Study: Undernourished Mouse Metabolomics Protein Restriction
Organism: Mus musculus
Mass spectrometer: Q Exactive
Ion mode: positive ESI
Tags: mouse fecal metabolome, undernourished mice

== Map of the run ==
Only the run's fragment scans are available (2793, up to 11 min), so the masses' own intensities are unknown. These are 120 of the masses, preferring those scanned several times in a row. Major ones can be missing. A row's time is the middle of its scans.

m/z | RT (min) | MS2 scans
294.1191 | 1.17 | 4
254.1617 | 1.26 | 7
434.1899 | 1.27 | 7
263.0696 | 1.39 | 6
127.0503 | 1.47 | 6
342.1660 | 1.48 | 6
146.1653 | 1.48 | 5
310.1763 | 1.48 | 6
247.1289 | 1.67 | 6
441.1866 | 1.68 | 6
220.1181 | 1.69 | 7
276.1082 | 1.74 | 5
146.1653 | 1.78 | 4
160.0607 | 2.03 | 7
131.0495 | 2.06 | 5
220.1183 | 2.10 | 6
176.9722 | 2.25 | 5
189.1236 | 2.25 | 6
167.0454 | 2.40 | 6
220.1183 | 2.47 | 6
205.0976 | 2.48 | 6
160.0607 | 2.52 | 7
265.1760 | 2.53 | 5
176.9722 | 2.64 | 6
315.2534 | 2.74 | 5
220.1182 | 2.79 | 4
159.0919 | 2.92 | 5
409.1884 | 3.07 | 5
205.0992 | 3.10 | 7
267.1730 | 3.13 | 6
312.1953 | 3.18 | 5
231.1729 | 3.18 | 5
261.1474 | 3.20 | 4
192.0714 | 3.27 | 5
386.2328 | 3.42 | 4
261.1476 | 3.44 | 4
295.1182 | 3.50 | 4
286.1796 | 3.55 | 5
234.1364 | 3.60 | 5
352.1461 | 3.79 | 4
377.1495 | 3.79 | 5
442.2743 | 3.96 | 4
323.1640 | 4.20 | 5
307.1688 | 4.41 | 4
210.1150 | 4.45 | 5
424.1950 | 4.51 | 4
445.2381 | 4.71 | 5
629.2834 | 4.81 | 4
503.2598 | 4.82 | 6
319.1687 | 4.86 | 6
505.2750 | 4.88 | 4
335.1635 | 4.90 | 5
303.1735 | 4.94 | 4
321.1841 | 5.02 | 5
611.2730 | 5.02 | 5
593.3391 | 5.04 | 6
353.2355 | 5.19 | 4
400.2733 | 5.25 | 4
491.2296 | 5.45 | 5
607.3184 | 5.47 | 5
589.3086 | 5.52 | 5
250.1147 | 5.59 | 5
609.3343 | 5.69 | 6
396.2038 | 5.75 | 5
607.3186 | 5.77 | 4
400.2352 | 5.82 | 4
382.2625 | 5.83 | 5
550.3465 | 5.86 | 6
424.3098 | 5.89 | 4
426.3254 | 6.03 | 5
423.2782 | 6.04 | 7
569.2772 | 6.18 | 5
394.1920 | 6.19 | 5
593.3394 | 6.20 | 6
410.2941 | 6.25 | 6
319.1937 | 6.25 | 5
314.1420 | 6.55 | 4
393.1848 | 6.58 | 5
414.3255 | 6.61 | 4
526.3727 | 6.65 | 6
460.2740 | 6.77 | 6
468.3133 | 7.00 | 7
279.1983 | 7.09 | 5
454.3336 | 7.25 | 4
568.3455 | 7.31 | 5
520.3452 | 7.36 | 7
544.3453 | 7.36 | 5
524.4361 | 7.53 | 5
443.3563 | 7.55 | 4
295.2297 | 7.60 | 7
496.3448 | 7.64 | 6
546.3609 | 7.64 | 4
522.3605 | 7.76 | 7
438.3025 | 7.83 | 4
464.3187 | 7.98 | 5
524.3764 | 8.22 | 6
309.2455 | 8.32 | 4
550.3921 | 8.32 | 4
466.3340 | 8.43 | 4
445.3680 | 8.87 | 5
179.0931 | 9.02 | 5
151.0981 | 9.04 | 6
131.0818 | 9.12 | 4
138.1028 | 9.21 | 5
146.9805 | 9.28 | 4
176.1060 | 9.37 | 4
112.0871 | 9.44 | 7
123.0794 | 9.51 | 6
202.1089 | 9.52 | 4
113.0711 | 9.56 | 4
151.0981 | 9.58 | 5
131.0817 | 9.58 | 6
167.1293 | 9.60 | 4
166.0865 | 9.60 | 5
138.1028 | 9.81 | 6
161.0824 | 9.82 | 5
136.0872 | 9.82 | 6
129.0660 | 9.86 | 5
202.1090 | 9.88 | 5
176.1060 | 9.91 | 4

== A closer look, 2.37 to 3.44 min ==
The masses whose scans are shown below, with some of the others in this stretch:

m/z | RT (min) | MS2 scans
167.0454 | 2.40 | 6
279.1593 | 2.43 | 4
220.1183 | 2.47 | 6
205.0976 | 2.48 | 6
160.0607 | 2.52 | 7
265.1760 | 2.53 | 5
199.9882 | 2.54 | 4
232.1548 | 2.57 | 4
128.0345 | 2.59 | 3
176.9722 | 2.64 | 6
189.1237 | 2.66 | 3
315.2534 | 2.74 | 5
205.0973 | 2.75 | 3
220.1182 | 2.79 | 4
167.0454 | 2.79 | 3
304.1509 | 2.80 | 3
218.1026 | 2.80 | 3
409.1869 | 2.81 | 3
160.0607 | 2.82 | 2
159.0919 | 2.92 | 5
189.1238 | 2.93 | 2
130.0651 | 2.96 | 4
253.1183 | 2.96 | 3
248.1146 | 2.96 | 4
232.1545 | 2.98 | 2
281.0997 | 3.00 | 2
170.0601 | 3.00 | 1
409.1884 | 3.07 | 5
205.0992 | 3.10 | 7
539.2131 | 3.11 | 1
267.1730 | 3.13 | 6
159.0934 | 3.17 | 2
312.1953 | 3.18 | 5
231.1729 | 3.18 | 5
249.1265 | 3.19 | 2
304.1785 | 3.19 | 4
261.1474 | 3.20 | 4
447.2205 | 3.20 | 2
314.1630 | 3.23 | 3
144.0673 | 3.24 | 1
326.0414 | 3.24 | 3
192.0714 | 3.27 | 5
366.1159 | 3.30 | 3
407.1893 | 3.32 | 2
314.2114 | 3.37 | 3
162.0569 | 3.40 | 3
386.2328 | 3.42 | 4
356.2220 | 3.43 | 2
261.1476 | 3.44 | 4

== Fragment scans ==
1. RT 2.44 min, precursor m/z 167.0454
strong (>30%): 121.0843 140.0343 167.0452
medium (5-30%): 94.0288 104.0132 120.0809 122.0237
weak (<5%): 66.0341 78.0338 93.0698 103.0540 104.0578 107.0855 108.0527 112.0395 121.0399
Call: Ion C7H7N2O3+, likely [M+H]+ of C7H6N2O3; structure open. Estimated probability 0.99. Likely class: Pyridines and derivatives.
Ranked candidates for C7H6N2O3 [M+H]+: 6-carbamoylpyridine-2-carboxylic acid, NC(=O)c1cccc(C(=O)O)n1 0.14; 2-carbamoylpyridine-4-carboxylic acid, NC(=O)c1cc(C(=O)O)ccn1 0.05; not listed 0.81

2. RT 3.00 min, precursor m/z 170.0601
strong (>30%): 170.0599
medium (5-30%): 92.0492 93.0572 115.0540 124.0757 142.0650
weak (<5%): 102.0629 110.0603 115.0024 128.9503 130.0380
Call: The ion is C11H8NO+. Estimated probability 1.00.
Ranked candidates for C11H9NO2 [M+H-H2O]+: Indoleacrylic acid, O=C(O)C=Cc1c[nH]c2ccccc12 0.26; 3-amino-2-naphthoic acid, Nc1cc2ccccc2cc1C(=O)O 0.05; not listed 0.69

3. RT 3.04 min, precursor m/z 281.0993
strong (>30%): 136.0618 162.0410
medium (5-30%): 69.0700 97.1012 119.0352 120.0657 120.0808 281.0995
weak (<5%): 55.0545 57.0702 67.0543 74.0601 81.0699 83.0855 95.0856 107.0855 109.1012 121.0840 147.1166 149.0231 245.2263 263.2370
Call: Fragment formulas: 162.0410 C6H4N5O+, 120.0657 C4H10NO3+. Ion C10H13N6O4+, likely [M+H]+ of C10H12N6O4; structure open. Estimated probability 0.94.
Ranked candidates for C10H12N6O4 [M+H]+: 3-hydroxy-2-(7H-purin-6-ylcarbamoylamino)butanoic acid, CC(O)C(NC(=O)Nc1ncnc2nc[nH]c12)C(=O)O 0.47; not listed 0.53

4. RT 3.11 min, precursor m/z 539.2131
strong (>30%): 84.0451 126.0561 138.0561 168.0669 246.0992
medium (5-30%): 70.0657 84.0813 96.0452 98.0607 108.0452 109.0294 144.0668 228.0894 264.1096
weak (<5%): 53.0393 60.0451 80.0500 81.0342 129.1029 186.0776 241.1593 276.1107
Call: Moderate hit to (DAG)(NAM)-None, O=C(C)NC1C(OC2C(CO)OC(O)C(NC(C)=O)C2OC(C)C(=O)O)OC(COC(C)=O)C(O)C1O; C21H34N2O14 as [M+H]+. The formula is firmer than the structure. (Organic oxygen compounds > Organooxygen compounds)

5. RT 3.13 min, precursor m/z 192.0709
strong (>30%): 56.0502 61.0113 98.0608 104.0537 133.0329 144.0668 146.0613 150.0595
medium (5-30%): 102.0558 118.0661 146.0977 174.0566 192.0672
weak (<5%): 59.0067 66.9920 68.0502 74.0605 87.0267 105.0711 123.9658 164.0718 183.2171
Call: [M+H]+, C7H13NO3S, CSCCC(NC(C)=O)C(=O)O, N-acetyl-dl-methionine [level 2] The spectrum does not separate it from CCCC(=O)NC(CS)C(=O)O. Compound class: Organic acids and derivatives / Carboxylic acids and derivatives.

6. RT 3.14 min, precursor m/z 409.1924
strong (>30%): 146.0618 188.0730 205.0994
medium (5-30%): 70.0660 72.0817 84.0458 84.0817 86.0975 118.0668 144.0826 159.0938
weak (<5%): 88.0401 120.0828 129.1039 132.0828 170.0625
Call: The ion is C22H25N4O4+. Estimated probability 1.00. Likely class: Indoles and derivatives.

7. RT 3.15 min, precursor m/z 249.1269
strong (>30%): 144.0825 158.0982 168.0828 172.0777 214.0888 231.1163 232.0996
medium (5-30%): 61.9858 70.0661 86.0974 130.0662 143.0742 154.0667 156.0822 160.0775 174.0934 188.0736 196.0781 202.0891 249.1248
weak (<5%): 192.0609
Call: Fragments: 232.0996 C13H14NO3+, 214.0888 C13H12NO2+, 172.0777 C11H10NO+, 168.0828 C12H10N+, 158.0982 C11H12N+, 144.0825 C10H10N+. Ion C13H17N2O3+, likely [M+H]+ of C13H16N2O3; structure open. Estimated probability 0.80.
Ranked candidates for C13H16N2O3 [M+H]+: 2-amino-3-[2-(2-hydroxyethyl)-1H-indol-3-yl]propanoic acid, NC(Cc1c(CCO)[nH]c2ccccc12)C(=O)O 0.19; NC(CC12OCCC1Nc1ccccc12)C(=O)O 0.03; NC(CC12CCOC1Nc1ccccc12)C(=O)O 0.03; not listed 0.75

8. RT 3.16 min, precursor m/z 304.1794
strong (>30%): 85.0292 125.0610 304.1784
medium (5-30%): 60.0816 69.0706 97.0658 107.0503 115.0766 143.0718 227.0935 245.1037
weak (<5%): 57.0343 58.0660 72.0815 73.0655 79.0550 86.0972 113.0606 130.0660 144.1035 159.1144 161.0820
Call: Assigned product ions: 143.0718 C7H11O3+, 125.0610 C7H9O2+, 85.0292 C4H5O2+, 69.0706 C5H9+. Lipid: CAR 7:1;O2 (C14H25NO6, [M+H]+). Only the carbons, unsaturation and extra oxygens of the chain are known.

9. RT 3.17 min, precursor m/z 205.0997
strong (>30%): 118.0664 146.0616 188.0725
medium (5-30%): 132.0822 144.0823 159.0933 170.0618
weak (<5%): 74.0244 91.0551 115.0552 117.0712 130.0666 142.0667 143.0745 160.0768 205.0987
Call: Assigned product ions: 188.0725 C11H10NO2+, 159.0933 C10H11N2+, 146.0616 C9H8NO+, 144.0823 C10H10N+, 132.0822 C9H10N+, 118.0664 C8H8N+. The ion is C11H13N2O2+. Estimated probability 1.00. Likely class: Indoles and derivatives.

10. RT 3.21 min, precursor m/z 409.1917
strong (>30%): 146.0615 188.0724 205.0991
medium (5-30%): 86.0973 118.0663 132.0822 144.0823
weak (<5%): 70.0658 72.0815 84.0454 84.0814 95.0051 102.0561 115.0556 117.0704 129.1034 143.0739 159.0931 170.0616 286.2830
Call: Fragments: 205.0991 C11H13N2O2+, 188.0724 C11H10NO2+, 146.0615 C9H8NO+, 118.0663 C8H8N+. The ion is C22H25N4O4+. Estimated probability 1.00. Likely class: Indoles and derivatives.

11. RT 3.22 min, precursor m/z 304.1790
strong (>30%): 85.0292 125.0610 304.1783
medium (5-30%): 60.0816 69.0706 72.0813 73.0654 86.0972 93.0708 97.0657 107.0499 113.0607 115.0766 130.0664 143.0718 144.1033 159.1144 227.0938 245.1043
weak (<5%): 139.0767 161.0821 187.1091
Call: acylcarnitine; CAR 7:1;O2; C14H25NO6; [M+H]+. The places of the oxygens and of any double bond are not determined.

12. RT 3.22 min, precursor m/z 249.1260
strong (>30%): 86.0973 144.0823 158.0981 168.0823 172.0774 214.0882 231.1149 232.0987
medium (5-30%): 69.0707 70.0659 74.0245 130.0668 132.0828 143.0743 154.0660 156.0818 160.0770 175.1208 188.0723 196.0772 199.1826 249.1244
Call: The ion is C13H17N2O3+. Estimated probability 0.94.
Ranked candidates for C13H16N2O3 [M+H]+: 2-amino-3-[2-(2-hydroxyethyl)-1H-indol-3-yl]propanoic acid, NC(Cc1c(CCO)[nH]c2ccccc12)C(=O)O 0.20; not listed 0.80

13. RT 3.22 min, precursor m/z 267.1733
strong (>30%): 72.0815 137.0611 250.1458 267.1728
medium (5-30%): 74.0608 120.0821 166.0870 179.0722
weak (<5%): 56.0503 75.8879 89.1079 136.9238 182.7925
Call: The ion is C14H23N2O3+. Estimated probability 1.00. Likely class: Phenols.

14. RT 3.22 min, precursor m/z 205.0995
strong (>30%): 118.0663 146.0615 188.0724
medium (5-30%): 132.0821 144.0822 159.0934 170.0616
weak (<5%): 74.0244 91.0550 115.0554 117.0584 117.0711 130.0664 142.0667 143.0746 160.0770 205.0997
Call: The ion is C11H13N2O2+. Estimated probability 1.00. Likely class: Indoles and derivatives.

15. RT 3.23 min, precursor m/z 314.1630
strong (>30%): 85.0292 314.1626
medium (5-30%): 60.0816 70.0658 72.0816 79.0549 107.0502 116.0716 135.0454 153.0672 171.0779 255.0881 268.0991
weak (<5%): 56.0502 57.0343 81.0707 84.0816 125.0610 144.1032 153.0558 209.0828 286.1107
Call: Assigned product ions: 107.0502 C7H7O+, 85.0292 C4H5O2+, 79.0549 C6H7+. The ion is C15H24NO6+. Estimated probability 1.00. Likely class: Fatty Acyls.

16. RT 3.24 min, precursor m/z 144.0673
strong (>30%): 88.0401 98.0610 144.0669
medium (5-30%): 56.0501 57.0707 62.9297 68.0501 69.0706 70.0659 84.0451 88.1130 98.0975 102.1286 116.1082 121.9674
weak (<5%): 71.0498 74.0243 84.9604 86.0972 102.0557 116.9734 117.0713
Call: The ion is C6H10NO3+. Estimated probability 0.98. Likely class: Carboxylic acids and derivatives. Possibly formed in the source.

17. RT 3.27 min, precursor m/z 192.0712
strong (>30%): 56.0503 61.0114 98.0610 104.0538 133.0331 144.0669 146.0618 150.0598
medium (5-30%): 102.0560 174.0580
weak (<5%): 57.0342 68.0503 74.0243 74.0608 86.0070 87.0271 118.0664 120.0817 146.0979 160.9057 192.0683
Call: N-acetyl-dl-methionine, CSCCC(NC(C)=O)C(=O)O; C7H13NO3S, [M+H]+. No standard was run. Estimated probability 0.91. Likely class: Carboxylic acids and derivatives.
Ranked candidates for C7H13NO3S [M+H]+: N-acetyl-dl-methionine, CSCCC(NC(C)=O)C(=O)O 0.91; not listed 0.09

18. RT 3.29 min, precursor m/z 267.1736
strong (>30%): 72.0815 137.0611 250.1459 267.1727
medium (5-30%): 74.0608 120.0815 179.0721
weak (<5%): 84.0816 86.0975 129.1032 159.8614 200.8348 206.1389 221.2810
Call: Neutral losses: NH3 to 250.1459. Fragments: 250.1459 C14H20NO3+, 137.0611 C8H9O2+, 72.0815 C4H10N+. Likely COc1cc(CCC(=O)NCCCCN)ccc1O (C14H22N2O3, [M+H]+). Estimated probability 0.76. Likely class: Phenols.
Ranked candidates for C14H22N2O3 [M+H]+: COc1cc(CCC(=O)NCCCCN)ccc1O 0.76; not listed 0.24

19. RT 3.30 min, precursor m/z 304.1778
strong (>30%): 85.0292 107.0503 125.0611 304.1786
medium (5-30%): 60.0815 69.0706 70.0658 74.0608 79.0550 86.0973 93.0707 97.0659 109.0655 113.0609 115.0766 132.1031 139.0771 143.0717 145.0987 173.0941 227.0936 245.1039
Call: CAR 7:1;O2, C14H25NO6, [M+H]+; acylcarnitine by its class-specific fragments.

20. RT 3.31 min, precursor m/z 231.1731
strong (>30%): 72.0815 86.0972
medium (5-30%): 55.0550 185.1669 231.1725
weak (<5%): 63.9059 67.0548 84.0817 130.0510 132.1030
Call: Peaks explained: 185.1669 C10H21N2O+, 86.0972 C5H12N+, 72.0815 C4H10N+. Ion C11H23N2O3+, likely [M+H]+ of C11H22N2O3; structure open. Estimated probability 1.00. Likely class: Carboxylic acids and derivatives.
Ranked candidates for C11H22N2O3 [M+H]+: Valylleucine, CC(C)CC(NC(=O)C(N)C(C)C)C(=O)O 0.08; ValylIsoleucine, CCC(C)C(NC(=O)C(N)C(C)C)C(=O)O 0.05; not listed 0.87

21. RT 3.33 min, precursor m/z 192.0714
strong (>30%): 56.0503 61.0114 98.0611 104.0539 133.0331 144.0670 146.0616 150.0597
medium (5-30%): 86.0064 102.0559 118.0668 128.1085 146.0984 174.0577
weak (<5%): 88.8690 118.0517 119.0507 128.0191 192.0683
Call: N-acetyl-dl-methionine, CSCCC(NC(C)=O)C(=O)O; C7H13NO3S, [M+H]+. No standard was run. Estimated probability 0.90. Likely class: Carboxylic acids and derivatives.
Ranked candidates for C7H13NO3S [M+H]+: N-acetyl-dl-methionine, CSCCC(NC(C)=O)C(=O)O 0.90; not listed 0.10

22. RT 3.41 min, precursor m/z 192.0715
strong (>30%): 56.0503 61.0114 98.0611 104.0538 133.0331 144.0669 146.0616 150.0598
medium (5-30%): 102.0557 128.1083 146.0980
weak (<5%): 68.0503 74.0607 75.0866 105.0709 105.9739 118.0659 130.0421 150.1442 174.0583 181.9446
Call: Fragments: 150.0598 C5H12NO2S+, 144.0669 C6H10NO3+, 104.0538 C4H10NS+, 98.0611 C5H8NO+, 61.0114 C2H5S+, 56.0503 C3H6N+. N-acetyl-dl-methionine, CSCCC(NC(C)=O)C(=O)O; C7H13NO3S, [M+H]+. No standard was run. Estimated probability 0.90. Likely class: Carboxylic acids and derivatives.
Ranked candidates for C7H13NO3S [M+H]+: N-acetyl-dl-methionine, CSCCC(NC(C)=O)C(=O)O 0.90; not listed 0.10

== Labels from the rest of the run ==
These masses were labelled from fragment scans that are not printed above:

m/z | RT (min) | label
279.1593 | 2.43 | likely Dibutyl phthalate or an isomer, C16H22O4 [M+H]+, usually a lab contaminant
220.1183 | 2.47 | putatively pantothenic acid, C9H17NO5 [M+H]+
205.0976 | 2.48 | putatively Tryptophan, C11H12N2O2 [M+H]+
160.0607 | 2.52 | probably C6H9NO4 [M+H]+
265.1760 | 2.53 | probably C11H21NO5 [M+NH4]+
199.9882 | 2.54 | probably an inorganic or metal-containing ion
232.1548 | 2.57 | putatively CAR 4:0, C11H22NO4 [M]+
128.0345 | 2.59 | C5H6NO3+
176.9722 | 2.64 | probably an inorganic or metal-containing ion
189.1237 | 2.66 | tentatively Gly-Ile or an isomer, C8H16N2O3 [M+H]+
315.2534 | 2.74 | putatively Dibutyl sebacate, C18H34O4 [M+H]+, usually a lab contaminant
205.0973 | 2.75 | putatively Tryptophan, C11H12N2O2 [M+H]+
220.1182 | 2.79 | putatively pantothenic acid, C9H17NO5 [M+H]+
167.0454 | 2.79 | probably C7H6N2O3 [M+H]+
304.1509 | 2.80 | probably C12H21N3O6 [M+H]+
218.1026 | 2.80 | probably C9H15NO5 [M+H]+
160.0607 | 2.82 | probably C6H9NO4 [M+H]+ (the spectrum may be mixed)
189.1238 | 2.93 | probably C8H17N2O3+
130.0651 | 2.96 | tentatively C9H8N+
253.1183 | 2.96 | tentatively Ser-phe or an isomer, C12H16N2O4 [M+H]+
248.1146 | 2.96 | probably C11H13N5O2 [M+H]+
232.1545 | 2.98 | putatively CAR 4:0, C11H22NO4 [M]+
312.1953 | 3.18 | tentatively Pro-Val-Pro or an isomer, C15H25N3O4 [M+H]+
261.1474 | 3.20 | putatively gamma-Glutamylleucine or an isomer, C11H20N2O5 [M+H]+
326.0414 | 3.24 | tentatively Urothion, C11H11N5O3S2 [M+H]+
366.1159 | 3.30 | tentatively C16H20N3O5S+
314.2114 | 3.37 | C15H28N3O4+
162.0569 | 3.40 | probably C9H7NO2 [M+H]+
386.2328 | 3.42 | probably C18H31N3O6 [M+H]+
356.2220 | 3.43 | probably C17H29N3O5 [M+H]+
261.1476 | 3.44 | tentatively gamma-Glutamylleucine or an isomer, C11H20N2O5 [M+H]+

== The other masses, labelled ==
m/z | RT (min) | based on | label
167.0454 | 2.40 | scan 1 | probably C7H6N2O3 [M+H]+
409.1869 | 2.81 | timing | probably [2M+H]+ of the molecule that gives 205.0973 (putatively Tryptophan)
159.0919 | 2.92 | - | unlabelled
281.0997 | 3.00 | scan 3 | probably C10H12N6O4 [M+H]+
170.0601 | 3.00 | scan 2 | C11H8NO+
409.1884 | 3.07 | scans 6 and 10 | C22H25N4O4+
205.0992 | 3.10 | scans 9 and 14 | C11H13N2O2+
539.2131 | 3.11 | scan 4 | tentatively (DAG)(NAM)-None or an isomer, C21H34N2O14 [M+H]+
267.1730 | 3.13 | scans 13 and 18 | likely COc1cc(CCC(=O)NCCCCN)ccc1O, C14H22N2O3 [M+H]+
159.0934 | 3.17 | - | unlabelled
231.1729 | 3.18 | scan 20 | probably C11H22N2O3 [M+H]+
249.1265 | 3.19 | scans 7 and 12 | probably C13H16N2O3 [M+H]+
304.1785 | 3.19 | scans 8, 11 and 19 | CAR 7:1;O2, C14H25NO6 [M+H]+
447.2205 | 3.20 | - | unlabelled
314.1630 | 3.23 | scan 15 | C15H24NO6+
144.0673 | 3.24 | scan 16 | C6H10NO3+
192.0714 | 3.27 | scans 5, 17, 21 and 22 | putatively N-acetyl-dl-methionine or an isomer, C7H13NO3S [M+H]+
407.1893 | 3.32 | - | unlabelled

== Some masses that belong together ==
- At 2.75 min, 2 masses probably come from one molecule, putatively Tryptophan (C11H12N2O2): 205.0973 [M+H]+ and 409.1869 [2M+H]+.